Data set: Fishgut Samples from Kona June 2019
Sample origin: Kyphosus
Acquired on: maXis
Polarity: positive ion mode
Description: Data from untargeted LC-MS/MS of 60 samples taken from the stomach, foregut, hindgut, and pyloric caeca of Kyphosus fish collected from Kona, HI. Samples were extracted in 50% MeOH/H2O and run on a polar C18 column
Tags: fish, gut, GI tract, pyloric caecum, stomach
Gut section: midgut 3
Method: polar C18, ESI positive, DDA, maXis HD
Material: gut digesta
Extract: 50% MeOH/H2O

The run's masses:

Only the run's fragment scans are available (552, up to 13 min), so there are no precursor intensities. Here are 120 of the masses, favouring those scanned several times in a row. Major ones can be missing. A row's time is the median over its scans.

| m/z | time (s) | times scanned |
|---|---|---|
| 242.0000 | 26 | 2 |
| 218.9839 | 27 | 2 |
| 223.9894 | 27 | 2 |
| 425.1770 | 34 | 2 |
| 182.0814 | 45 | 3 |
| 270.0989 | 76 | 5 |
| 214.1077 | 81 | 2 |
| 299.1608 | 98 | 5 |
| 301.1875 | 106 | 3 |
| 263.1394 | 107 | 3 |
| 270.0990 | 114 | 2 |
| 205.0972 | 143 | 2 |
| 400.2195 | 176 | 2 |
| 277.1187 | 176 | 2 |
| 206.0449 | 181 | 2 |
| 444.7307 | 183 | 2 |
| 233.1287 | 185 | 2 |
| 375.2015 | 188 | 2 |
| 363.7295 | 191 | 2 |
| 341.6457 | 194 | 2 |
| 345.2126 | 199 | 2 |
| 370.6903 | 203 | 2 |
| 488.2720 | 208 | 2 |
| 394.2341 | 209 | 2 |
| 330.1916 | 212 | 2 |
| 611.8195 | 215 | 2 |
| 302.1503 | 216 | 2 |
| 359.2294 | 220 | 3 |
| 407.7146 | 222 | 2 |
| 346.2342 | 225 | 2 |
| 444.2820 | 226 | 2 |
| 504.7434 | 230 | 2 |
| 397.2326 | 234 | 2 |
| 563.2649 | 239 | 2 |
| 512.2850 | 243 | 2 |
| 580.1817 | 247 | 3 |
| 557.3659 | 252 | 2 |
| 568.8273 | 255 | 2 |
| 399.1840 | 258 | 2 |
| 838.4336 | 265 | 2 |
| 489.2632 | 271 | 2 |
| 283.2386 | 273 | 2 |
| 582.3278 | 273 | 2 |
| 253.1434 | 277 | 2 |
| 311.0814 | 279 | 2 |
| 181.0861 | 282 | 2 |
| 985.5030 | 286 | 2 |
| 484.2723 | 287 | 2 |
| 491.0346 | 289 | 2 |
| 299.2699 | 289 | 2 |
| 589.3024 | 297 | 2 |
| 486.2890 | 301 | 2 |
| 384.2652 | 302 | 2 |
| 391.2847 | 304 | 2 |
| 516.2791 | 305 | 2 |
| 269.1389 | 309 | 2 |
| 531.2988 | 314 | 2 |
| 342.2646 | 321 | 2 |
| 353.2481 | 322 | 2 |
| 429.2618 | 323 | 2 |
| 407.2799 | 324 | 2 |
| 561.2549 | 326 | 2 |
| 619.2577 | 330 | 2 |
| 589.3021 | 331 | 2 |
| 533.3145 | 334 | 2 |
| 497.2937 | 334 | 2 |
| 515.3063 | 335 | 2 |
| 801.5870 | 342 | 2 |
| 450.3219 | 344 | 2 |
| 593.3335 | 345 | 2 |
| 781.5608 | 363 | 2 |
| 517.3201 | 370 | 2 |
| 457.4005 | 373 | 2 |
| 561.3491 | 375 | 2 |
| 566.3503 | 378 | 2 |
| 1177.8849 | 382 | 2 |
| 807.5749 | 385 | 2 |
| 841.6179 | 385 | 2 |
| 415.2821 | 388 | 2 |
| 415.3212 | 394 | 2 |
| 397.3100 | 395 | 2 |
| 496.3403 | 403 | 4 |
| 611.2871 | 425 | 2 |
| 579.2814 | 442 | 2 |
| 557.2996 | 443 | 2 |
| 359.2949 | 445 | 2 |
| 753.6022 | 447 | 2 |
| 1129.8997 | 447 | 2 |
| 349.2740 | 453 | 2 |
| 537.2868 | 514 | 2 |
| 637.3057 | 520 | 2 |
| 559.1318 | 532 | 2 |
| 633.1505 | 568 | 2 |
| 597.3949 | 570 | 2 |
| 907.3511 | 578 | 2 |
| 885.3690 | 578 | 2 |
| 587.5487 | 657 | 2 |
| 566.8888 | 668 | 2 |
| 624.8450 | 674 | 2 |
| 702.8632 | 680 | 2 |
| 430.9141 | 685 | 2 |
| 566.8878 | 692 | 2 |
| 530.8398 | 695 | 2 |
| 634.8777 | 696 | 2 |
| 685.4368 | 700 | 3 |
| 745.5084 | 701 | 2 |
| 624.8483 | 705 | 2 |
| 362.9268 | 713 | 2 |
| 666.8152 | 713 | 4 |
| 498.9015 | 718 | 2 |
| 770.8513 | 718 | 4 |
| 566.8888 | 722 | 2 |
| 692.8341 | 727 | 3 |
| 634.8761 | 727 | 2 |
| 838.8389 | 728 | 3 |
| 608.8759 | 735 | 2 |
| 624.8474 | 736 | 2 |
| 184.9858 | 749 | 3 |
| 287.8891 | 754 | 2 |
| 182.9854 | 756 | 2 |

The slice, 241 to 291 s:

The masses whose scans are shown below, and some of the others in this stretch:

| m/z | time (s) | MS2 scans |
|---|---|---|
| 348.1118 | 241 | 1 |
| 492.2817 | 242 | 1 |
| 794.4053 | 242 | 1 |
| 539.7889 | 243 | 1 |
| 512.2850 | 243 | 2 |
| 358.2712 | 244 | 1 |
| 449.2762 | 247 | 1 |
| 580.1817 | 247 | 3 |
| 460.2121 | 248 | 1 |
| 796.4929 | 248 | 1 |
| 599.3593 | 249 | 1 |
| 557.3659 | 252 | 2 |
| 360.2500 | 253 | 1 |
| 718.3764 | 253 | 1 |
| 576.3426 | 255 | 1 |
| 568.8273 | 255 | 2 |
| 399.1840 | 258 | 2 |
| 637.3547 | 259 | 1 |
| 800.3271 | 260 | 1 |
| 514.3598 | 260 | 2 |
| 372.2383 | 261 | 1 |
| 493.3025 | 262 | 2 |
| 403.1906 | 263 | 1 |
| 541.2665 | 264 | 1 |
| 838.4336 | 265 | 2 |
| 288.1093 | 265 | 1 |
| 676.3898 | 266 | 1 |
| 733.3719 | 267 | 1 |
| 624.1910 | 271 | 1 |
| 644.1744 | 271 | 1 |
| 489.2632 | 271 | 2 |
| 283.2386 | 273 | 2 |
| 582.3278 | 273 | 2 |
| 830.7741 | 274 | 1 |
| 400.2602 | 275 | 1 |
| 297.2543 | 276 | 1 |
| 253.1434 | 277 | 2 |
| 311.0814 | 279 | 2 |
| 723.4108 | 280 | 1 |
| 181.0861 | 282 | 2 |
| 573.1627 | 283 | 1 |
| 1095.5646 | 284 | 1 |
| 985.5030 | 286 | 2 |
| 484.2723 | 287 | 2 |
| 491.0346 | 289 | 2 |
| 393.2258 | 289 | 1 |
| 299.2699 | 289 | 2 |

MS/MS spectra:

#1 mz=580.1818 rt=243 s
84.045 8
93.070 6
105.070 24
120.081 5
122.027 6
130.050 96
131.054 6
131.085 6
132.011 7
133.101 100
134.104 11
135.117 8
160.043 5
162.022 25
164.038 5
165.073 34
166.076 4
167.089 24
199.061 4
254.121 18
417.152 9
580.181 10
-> By mass alone: 135.117 C10H15+, 133.101 C10H13+, 131.085 C10H11+, 130.050 C5H8NO3+, 105.070 C8H9+. No formula scored well. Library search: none.

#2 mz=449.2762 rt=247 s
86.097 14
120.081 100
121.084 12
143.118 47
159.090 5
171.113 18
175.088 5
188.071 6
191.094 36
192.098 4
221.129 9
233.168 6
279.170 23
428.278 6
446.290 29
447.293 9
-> Likely formula C23H36N4O5 ([M+H]+, ion C23H37N4O5+). Likely class: Polypeptides.

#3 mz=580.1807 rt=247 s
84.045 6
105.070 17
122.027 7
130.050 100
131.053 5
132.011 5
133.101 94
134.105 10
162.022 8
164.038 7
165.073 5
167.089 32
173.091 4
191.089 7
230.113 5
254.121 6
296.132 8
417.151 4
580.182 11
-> By mass alone: 133.101 C10H13+, 130.050 C5H8NO3+, 105.070 C8H9+, 84.045 C4H6NO+. No formula scored well. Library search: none.

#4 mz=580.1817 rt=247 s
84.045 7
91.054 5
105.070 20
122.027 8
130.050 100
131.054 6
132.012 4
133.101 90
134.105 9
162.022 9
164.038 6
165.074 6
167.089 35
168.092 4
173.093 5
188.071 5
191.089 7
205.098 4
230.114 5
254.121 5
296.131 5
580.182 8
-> By mass alone: 133.101 C10H13+, 130.050 C5H8NO3+, 105.070 C8H9+, 84.045 C4H6NO+. No formula scored well. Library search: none.

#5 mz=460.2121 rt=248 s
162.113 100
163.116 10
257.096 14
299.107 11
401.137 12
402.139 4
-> Mass differences fit C3H9N to 401.137. By mass alone: 162.113 C7H16NO3+. Candidate ion formulas, none certain: C20H34N3O7S+, score 0.14. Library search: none.

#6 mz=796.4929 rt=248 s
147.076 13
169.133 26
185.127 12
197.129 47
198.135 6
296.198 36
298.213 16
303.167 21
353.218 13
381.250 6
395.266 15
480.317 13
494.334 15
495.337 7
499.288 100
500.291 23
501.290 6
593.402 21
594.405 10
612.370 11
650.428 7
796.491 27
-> By mass alone: 147.076 C5H11N2O3+. No formula scored well. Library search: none.

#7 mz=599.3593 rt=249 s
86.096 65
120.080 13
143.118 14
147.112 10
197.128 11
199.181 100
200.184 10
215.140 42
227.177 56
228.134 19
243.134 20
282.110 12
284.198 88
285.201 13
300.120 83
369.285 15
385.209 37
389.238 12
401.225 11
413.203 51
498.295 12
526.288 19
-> By mass alone: 147.112 C6H15N2O2+, 143.118 C7H15N2O+, 120.080 C8H10N+, 86.096 C5H12N+. Often a marker: 86.096 (leucine or isoleucine immonium); isomers are possible. No formula scored well. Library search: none.

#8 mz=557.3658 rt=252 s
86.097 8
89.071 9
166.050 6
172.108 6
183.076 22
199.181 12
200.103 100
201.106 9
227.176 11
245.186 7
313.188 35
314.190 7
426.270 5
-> Likely formula C26H48N6O7 ([M+H]+, ion C26H49N6O7+). Likely class: Carboxylic acids and derivatives.

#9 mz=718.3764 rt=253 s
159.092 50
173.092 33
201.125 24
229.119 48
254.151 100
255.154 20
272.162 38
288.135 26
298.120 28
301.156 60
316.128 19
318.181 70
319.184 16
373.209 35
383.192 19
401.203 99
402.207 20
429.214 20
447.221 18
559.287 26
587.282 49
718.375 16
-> By mass alone: 173.092 C7H13N2O3+, 159.092 C10H11N2+. Often a marker: 159.092 (tryptophan immonium); isomers are possible. No formula scored well. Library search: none.

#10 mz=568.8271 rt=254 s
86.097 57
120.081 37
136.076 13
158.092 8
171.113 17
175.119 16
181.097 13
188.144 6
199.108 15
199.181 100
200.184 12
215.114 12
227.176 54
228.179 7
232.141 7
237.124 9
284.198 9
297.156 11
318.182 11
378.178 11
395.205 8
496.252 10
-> By mass alone: 171.113 C8H15N2O2+, 158.092 C6H12N3O2+, 136.076 C8H10NO+, 120.081 C8H10N+, 86.097 C5H12N+. Often a marker: 120.081 (phenylalanine immonium), 86.097 (leucine or isoleucine immonium); isomers are possible. No formula scored well. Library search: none.

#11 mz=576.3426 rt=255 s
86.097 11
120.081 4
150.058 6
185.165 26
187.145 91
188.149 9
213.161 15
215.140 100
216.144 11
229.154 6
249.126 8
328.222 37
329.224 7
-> Assigned ions: 328.222 C16H30N3O4+, 215.140 C10H19N2O3+, 187.145 C9H19N2O2+, 185.165 C10H21N2O+, 150.058 C5H12NO2S+, 86.097 C5H12N+. Best ion formula, uncertain: C26H50N5O7S+. Likely class: Carboxylic acids and derivatives.

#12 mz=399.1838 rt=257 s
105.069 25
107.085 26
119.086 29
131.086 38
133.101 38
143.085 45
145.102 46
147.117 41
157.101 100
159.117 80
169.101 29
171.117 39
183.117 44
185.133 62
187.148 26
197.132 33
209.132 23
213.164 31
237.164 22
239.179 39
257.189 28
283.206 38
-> By mass alone: 159.117 C12H15+, 157.101 C12H13+, 147.117 C11H15+, 145.102 C11H13+, 143.085 C11H11+. Candidate ion formulas, none certain: C23H28ClN2O2+, score 0.79; C20H31O6S+, score 0.19. The first would be C23H27ClN2O2 as [M+H]+. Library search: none.

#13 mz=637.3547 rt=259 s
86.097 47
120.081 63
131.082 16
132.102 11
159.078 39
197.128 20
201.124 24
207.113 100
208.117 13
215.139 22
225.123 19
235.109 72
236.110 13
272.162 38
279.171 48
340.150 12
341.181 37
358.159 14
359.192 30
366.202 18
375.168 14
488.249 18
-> Best ion formula, uncertain: C30H49N6O9+.

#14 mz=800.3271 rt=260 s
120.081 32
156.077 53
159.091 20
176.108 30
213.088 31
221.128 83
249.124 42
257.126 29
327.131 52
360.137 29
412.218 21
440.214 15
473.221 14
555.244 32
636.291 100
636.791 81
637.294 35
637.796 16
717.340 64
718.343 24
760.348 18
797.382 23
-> By mass alone: 159.091 C10H11N2+, 156.077 C6H10N3O2+, 120.081 C8H10N+. Often a marker: 159.091 (tryptophan immonium), 120.081 (phenylalanine immonium); isomers are possible. No formula scored well. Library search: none.

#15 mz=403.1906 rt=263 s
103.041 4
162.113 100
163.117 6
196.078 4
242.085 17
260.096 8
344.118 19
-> Mass differences fit C3H9N to 344.118. By mass alone: 162.113 C7H16NO3+. Candidate ion formulas, none certain: C18H31N2O6S+, score 0.08. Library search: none.

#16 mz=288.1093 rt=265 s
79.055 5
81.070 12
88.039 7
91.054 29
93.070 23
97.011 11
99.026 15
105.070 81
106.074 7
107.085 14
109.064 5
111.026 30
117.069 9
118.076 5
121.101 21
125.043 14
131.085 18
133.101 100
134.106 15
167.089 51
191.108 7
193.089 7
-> Assigned ions: 167.089 C10H15S+, 133.101 C10H13+, 105.070 C8H9+. Best ion formula, uncertain: C13H22NO2S2+.

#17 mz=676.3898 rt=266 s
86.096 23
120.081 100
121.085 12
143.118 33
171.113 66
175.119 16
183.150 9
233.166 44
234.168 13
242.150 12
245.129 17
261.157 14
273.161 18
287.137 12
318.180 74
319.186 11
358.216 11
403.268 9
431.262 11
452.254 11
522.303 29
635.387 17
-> By mass alone: 143.118 C7H15N2O+, 120.081 C8H10N+, 86.096 C5H12N+. Often a marker: 120.081 (phenylalanine immonium), 86.096 (leucine or isoleucine immonium); isomers are possible. No formula scored well. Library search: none.

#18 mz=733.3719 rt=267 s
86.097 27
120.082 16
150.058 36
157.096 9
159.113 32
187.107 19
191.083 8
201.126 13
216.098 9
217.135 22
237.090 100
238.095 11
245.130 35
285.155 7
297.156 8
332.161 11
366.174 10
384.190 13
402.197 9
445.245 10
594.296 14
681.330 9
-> By mass alone: 159.113 C7H15N2O2+, 86.097 C5H12N+. Often a marker: 86.097 (leucine or isoleucine immonium); isomers are possible. No formula scored well. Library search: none.

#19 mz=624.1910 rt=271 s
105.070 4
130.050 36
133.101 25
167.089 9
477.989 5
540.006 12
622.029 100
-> By mass alone: 133.101 C10H13+, 130.050 C5H8NO3+. No formula scored well. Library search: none.

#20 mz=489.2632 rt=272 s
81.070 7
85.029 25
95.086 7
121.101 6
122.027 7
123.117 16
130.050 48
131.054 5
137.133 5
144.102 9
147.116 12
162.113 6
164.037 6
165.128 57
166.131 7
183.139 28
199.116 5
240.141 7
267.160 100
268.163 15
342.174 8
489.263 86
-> Candidate ion formulas, none certain: C23H41N2O7S+, score 0.52. Under C23H41N2O7S+: assigned product ions: 267.160 C15H23O4+, 165.128 C11H17O+, 130.050 C5H8NO3+. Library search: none.

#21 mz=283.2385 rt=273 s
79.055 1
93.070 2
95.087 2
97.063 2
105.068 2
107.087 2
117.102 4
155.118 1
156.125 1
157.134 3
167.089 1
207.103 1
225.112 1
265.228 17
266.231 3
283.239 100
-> Mass differences fit H2O to 265.228. Best ion formula, uncertain: C16H31N2O2+.

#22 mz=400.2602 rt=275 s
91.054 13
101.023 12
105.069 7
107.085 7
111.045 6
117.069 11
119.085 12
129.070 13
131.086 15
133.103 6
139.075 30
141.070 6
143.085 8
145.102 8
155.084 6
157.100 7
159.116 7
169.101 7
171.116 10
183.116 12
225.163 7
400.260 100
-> By mass alone: 131.086 C10H11+, 129.070 C10H9+, 117.069 C9H9+, 101.023 C4H5O3+, 91.054 C7H7+. Often a marker: 91.054 (benzyl or tropylium); isomers are possible. Candidate ion formulas, none certain: C23H34N3O3+, score 0.40. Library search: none.

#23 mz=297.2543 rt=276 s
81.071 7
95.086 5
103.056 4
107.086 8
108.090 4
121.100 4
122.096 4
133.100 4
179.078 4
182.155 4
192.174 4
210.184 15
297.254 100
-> By mass alone: 122.096 C8H12N+, 107.086 C8H11+, 95.086 C7H11+. No formula scored well. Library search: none.

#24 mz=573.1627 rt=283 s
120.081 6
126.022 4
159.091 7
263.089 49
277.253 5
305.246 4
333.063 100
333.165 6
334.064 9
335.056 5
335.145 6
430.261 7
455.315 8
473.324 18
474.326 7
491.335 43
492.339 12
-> By mass alone: 159.091 C10H11N2+, 120.081 C8H10N+. No formula scored well. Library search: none.

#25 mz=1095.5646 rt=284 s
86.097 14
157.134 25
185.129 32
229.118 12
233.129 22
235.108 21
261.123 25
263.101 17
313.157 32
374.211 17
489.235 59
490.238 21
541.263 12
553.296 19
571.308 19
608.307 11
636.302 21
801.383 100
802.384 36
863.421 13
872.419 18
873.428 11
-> By mass alone: 157.134 C8H17N2O+. No formula scored well. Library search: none.

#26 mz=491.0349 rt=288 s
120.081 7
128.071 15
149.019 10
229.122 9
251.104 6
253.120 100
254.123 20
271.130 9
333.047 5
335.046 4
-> By mass alone: 128.071 C6H10NO2+, 120.081 C8H10N+. No formula scored well. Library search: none.

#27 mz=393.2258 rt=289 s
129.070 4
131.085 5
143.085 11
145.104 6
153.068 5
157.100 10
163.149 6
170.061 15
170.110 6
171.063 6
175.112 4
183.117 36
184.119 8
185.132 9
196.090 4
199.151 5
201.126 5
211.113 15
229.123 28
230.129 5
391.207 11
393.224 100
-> By mass alone: 163.149 C12H19+, 143.085 C11H11+, 131.085 C10H11+, 129.070 C10H9+. No formula scored well. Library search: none.

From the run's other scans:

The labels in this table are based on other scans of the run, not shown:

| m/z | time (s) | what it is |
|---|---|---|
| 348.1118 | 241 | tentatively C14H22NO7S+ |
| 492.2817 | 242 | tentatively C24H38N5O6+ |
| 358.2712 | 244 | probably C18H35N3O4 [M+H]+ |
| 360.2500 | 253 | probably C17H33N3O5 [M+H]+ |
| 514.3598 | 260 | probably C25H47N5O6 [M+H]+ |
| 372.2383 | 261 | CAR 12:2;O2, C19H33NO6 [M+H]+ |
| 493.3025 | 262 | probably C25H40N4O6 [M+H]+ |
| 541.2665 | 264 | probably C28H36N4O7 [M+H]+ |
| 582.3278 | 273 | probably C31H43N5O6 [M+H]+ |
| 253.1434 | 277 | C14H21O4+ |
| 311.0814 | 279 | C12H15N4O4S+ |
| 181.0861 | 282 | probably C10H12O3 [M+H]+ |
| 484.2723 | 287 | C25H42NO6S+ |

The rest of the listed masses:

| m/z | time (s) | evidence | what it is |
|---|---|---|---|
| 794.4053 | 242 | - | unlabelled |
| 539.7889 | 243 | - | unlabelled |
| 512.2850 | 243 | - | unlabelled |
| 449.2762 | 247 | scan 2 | probably C23H36N4O5 [M+H]+ |
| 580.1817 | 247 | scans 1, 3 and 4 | unlabelled |
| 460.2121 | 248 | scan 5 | unlabelled |
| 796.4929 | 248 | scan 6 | unlabelled |
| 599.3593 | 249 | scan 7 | unlabelled |
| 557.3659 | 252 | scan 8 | probably C26H48N6O7 [M+H]+ |
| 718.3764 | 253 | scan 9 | unlabelled |
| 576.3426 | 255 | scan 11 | tentatively C26H50N5O7S+ |
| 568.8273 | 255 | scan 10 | unlabelled |
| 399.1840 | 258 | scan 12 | unlabelled |
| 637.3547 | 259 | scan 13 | tentatively C30H49N6O9+ |
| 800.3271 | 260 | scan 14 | unlabelled |
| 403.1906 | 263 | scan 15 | unlabelled |
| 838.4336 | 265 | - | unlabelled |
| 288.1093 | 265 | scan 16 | tentatively C13H22NO2S2+ |
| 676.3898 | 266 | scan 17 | unlabelled |
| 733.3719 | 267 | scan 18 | unlabelled |
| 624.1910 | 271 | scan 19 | unlabelled |
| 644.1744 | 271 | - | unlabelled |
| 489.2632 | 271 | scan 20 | unlabelled |
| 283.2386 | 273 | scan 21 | tentatively C16H31N2O2+ |
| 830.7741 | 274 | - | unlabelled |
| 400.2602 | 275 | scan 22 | unlabelled |
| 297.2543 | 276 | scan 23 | unlabelled |
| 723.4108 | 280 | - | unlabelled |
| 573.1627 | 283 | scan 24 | unlabelled |
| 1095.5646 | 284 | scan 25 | unlabelled |
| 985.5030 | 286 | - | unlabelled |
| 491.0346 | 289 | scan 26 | unlabelled |
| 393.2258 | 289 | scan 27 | unlabelled |
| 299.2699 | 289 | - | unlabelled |